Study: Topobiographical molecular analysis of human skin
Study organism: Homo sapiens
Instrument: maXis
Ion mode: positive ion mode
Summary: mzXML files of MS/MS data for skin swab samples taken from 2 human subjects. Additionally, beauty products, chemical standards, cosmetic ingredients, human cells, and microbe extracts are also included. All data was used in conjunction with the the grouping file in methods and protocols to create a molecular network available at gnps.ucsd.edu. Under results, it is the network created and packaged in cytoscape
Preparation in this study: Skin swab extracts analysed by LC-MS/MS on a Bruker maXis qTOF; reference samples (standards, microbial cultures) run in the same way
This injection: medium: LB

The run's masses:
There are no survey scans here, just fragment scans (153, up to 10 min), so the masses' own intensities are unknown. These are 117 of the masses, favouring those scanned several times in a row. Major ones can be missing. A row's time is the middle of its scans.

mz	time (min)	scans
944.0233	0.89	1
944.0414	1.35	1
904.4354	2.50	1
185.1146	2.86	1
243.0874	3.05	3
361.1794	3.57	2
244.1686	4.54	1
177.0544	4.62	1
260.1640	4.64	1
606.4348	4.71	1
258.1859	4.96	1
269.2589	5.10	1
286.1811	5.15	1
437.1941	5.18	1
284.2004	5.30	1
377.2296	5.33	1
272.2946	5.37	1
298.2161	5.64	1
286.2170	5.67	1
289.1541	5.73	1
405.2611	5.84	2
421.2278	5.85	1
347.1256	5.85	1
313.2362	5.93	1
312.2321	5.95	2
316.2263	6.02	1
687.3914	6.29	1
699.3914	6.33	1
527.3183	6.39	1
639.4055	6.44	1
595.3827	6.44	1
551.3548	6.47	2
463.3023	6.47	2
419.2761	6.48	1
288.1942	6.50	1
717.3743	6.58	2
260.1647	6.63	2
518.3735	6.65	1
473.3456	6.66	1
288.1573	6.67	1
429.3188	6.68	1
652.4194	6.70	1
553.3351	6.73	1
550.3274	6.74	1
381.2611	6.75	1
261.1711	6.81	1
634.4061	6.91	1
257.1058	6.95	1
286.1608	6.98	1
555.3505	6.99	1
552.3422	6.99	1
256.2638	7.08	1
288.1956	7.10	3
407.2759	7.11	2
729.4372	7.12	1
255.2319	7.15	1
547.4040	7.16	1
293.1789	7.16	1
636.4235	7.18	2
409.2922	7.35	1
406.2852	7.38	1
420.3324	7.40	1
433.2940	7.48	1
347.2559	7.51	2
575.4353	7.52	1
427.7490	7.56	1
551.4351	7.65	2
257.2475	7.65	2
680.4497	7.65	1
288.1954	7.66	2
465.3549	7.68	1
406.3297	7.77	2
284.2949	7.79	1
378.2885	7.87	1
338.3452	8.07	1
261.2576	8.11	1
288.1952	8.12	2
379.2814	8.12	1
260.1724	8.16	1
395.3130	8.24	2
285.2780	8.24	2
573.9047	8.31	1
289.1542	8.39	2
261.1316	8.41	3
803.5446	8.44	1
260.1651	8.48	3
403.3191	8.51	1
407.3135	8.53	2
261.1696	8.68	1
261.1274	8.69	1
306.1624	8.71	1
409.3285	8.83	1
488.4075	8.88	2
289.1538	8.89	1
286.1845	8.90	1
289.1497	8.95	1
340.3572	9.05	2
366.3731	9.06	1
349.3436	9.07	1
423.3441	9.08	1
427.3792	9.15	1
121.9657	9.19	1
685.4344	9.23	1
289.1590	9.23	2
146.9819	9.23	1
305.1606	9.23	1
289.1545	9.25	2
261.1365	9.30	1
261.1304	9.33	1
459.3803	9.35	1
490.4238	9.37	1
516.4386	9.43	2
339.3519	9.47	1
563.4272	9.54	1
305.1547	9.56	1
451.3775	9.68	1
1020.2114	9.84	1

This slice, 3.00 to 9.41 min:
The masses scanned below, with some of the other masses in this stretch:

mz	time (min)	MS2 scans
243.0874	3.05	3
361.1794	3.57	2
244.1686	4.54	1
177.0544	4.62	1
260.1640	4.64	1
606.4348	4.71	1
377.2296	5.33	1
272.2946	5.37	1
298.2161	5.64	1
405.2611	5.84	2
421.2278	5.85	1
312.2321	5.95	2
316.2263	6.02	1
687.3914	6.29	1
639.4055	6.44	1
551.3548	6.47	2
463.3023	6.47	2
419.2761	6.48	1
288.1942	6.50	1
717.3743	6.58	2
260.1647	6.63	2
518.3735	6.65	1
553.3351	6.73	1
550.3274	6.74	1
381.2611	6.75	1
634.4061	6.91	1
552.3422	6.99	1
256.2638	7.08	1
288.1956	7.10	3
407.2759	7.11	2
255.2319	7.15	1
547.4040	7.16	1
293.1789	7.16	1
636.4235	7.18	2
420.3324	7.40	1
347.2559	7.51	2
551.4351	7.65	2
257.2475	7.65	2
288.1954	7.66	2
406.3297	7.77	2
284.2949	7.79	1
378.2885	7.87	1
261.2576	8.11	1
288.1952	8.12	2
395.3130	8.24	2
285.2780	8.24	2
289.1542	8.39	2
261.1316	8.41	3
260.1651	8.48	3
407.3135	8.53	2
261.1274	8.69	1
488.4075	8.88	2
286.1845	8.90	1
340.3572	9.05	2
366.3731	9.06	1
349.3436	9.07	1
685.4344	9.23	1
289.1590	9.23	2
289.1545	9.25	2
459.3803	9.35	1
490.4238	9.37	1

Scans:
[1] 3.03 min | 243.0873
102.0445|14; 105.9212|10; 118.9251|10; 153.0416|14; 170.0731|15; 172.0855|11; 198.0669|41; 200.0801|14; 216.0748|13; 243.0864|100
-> Tentatively lumichrome, Cc1cc2nc3[nH]c(=O)[nH]c(=O)c3nc2cc1C (C12H10N4O2, [M+H]+). Estimated probability 0.62.
Candidates for C12H10N4O2 [M+H]+, with the chance of each: lumichrome, Cc1cc2nc3[nH]c(=O)[nH]c(=O)c3nc2cc1C (62%) | 6,7-dimethyl-1H-benzo[g]pteridine-2,4-dione, Cc1ccc2nc3[nH]c(=O)[nH]c(=O)c3nc2c1C (3%) | something else (35%)
Annotated peaks: 243.0864 precursor | 216.0748 C11H10N3O2+ loss of HCN | 200.0801 C11H10N3O+ loss of HNCO | 198.0669 C11H8N3O+ loss of CH3NO | 172.0855 C10H10N3+ loss of C2HNO2 | 153.0416 C5H5N4O2+ loss of C7H6

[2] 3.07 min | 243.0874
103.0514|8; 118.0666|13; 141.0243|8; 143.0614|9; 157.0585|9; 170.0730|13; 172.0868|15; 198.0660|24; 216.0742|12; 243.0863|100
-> Tentatively lumichrome, Cc1cc2nc3[nH]c(=O)[nH]c(=O)c3nc2cc1C (C12H10N4O2, [M+H]+).

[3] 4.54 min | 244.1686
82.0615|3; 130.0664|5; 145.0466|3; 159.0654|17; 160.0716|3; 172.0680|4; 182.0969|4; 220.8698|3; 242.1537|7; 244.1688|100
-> C16H22NO+; most likely C16H21NO as [M+H]+. No structure assigned.

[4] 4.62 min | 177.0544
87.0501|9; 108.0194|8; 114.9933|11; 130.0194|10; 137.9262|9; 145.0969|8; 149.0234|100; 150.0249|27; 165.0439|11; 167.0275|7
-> Tentative composition C10H9O3+. A better scan would help confirm this. Estimated probability 0.71.
Annotated peaks: 149.0234 C8H5O3+ loss of C2H4

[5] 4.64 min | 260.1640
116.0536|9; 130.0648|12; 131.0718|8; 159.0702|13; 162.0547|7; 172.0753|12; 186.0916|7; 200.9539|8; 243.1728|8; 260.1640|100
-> Tentative composition C16H22NO2+.

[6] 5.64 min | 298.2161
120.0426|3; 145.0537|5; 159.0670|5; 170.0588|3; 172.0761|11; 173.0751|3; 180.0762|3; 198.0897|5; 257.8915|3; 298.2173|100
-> C20H28NO+; most likely C20H27NO as [M+H]+. No structure assigned.

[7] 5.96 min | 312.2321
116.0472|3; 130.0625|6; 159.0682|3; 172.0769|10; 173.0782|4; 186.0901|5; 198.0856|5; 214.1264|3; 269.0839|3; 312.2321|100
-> C21H30NO+; most likely C21H29NO as [M+H]+. No structure assigned.

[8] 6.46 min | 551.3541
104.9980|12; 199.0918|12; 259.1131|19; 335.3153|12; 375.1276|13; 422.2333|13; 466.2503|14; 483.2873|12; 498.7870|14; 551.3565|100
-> Tentative composition C29H52NaO8+. Another ion of the same compound would help confirm this.

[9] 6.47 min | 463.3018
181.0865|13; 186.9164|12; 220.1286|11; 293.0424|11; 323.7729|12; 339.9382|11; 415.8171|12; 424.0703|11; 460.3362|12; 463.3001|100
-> Tentative composition C25H44NaO6+. Another ion of the same compound would help confirm this.

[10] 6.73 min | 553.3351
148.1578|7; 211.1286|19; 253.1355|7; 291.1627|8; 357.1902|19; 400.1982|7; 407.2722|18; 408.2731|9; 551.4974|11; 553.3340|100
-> Tentative composition C28H50NaO9+. Another ion of the same compound would help confirm this.

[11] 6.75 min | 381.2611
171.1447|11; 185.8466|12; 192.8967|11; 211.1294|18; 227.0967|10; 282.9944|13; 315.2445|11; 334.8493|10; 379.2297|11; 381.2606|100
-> Tentative composition C20H38NaO5+. Another ion of the same compound would help confirm this.

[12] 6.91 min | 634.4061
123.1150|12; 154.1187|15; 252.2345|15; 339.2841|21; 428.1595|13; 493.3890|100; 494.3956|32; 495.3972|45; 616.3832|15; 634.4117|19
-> Tentative composition C32H61NO9P+.
Annotated peaks: 634.4117 precursor | 494.3956 C26H57NO5P+ | 493.3890 C30H53O5+ | 339.2841 C21H39O3+ | 123.1150 C9H15+

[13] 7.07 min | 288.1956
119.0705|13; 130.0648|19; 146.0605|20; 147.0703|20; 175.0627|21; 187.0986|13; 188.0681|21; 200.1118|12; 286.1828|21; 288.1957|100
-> Tentative composition C18H26NO2+.

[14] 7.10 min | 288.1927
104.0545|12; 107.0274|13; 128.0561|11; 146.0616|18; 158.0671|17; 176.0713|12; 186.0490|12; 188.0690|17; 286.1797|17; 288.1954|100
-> Tentative composition C18H26NO2+. A better scan would help confirm this.

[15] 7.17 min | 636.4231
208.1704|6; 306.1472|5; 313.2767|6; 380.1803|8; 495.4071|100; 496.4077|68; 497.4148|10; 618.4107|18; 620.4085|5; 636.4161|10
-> Tentative composition C32H63NO9P+. Estimated probability 0.57.
Annotated peaks: 636.4161 precursor | 618.4107 C32H61NO8P+ loss of H2O | 496.4077 C26H59NO5P+ | 495.4071 C30H55O5+ | 380.1803 C16H31NO7P+ | 208.1704 C13H22NO+

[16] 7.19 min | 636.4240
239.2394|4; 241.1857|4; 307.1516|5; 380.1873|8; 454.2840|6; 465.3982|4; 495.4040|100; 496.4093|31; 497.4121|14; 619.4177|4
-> Tentative composition C32H63NO9P+. Estimated probability 0.57. Class: Glycerophospholipids.
Annotated peaks: 495.4040 C30H55O5+ | 307.1516 C17H23O5+

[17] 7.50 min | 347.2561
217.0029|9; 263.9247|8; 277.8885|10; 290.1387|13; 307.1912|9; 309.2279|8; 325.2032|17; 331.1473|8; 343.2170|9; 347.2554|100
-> Tentative composition C20H36NaO3+. Another ion of the same compound would help confirm this.

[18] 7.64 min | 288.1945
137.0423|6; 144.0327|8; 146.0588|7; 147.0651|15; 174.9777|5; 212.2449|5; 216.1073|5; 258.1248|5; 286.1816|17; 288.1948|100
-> Tentative composition C18H26NO2+.

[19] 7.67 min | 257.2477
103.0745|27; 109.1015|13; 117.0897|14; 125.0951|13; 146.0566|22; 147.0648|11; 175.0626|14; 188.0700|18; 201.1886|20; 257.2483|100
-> Tentative composition C16H33O2+.

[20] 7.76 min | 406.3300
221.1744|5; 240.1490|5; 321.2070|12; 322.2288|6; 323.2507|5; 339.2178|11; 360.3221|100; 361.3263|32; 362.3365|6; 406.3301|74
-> Tentative composition C25H44NO3+. A better scan would help confirm this. Estimated probability 0.78.
Annotated peaks: 406.3301 precursor | 362.3365 C24H44NO+ loss of CO2 | 360.3221 C24H42NO+ loss of CH2O2

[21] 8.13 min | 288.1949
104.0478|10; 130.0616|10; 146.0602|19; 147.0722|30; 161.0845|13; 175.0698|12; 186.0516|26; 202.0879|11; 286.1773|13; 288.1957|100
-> Tentative composition C18H26NO2+. A better scan would help confirm this.

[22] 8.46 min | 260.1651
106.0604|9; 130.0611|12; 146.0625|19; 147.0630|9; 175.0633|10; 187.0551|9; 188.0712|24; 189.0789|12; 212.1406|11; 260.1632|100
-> C16H22NO2+; most likely C16H21NO2 as [M+H]+. No structure assigned.

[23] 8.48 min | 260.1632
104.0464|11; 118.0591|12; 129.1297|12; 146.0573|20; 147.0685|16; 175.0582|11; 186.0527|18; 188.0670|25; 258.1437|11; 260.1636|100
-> Composition C16H22NO2+; not identified further. A better scan would help confirm this.

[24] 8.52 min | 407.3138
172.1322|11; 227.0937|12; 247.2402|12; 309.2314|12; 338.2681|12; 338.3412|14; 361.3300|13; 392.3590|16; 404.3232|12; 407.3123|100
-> Tentative composition C23H44NaO4+. Another ion of the same compound would help confirm this.

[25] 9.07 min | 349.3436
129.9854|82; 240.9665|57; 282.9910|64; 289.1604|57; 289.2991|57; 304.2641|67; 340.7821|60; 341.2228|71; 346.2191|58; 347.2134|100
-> Tentative composition C24H45O+. Another ion of the same compound would help confirm this.

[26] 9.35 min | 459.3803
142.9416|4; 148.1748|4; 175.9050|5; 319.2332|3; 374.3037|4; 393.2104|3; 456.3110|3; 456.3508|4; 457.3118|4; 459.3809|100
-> Tentative composition C28H52NaO3+. Another ion of the same compound would help confirm this.

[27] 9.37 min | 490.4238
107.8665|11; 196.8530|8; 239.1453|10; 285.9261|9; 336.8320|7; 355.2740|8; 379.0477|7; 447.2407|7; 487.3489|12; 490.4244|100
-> Tentative composition C31H56NO3+. A better scan would help confirm this.

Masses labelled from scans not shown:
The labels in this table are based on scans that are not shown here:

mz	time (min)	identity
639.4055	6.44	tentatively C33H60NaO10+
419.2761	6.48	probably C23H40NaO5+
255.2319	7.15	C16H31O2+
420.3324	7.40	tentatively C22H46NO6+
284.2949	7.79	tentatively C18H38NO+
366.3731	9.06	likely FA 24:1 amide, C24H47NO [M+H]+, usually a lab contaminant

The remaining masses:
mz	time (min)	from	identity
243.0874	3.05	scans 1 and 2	tentatively lumichrome, C12H10N4O2 [M+H]+
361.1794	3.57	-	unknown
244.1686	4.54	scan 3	probably C16H21NO [M+H]+
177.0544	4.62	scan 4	tentatively C10H9O3+
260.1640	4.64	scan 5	tentatively C16H22NO2+
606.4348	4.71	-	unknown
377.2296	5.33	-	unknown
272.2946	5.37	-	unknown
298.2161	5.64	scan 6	probably C20H27NO [M+H]+
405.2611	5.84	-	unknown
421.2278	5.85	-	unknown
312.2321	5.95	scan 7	probably C21H29NO [M+H]+
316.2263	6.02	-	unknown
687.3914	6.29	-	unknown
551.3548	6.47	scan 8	tentatively C29H52NaO8+
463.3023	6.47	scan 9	tentatively C25H44NaO6+
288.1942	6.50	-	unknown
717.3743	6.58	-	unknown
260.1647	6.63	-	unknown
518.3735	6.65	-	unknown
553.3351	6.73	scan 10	tentatively C28H50NaO9+
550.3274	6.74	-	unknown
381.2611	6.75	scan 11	tentatively C20H38NaO5+
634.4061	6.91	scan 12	tentatively C32H61NO9P+
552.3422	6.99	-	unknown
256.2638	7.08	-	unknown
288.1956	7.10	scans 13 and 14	tentatively C18H26NO2+
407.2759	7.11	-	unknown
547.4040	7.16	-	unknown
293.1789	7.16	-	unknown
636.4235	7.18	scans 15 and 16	tentatively C32H63NO9P+
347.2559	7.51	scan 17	tentatively C20H36NaO3+
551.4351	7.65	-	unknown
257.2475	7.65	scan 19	tentatively C16H33O2+
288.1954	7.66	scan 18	tentatively C18H26NO2+
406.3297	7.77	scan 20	tentatively C25H44NO3+
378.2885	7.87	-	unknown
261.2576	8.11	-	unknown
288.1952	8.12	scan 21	tentatively C18H26NO2+
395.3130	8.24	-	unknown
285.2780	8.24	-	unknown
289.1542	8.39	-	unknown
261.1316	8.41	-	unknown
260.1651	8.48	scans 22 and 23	probably C16H21NO2 [M+H]+
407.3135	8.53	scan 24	tentatively C23H44NaO4+
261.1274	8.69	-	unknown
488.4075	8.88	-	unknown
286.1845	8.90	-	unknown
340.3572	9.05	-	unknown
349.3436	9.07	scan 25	tentatively C24H45O+
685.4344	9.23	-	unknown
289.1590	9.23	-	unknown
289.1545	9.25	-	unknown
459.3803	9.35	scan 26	tentatively C28H52NaO3+
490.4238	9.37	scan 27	tentatively C31H56NO3+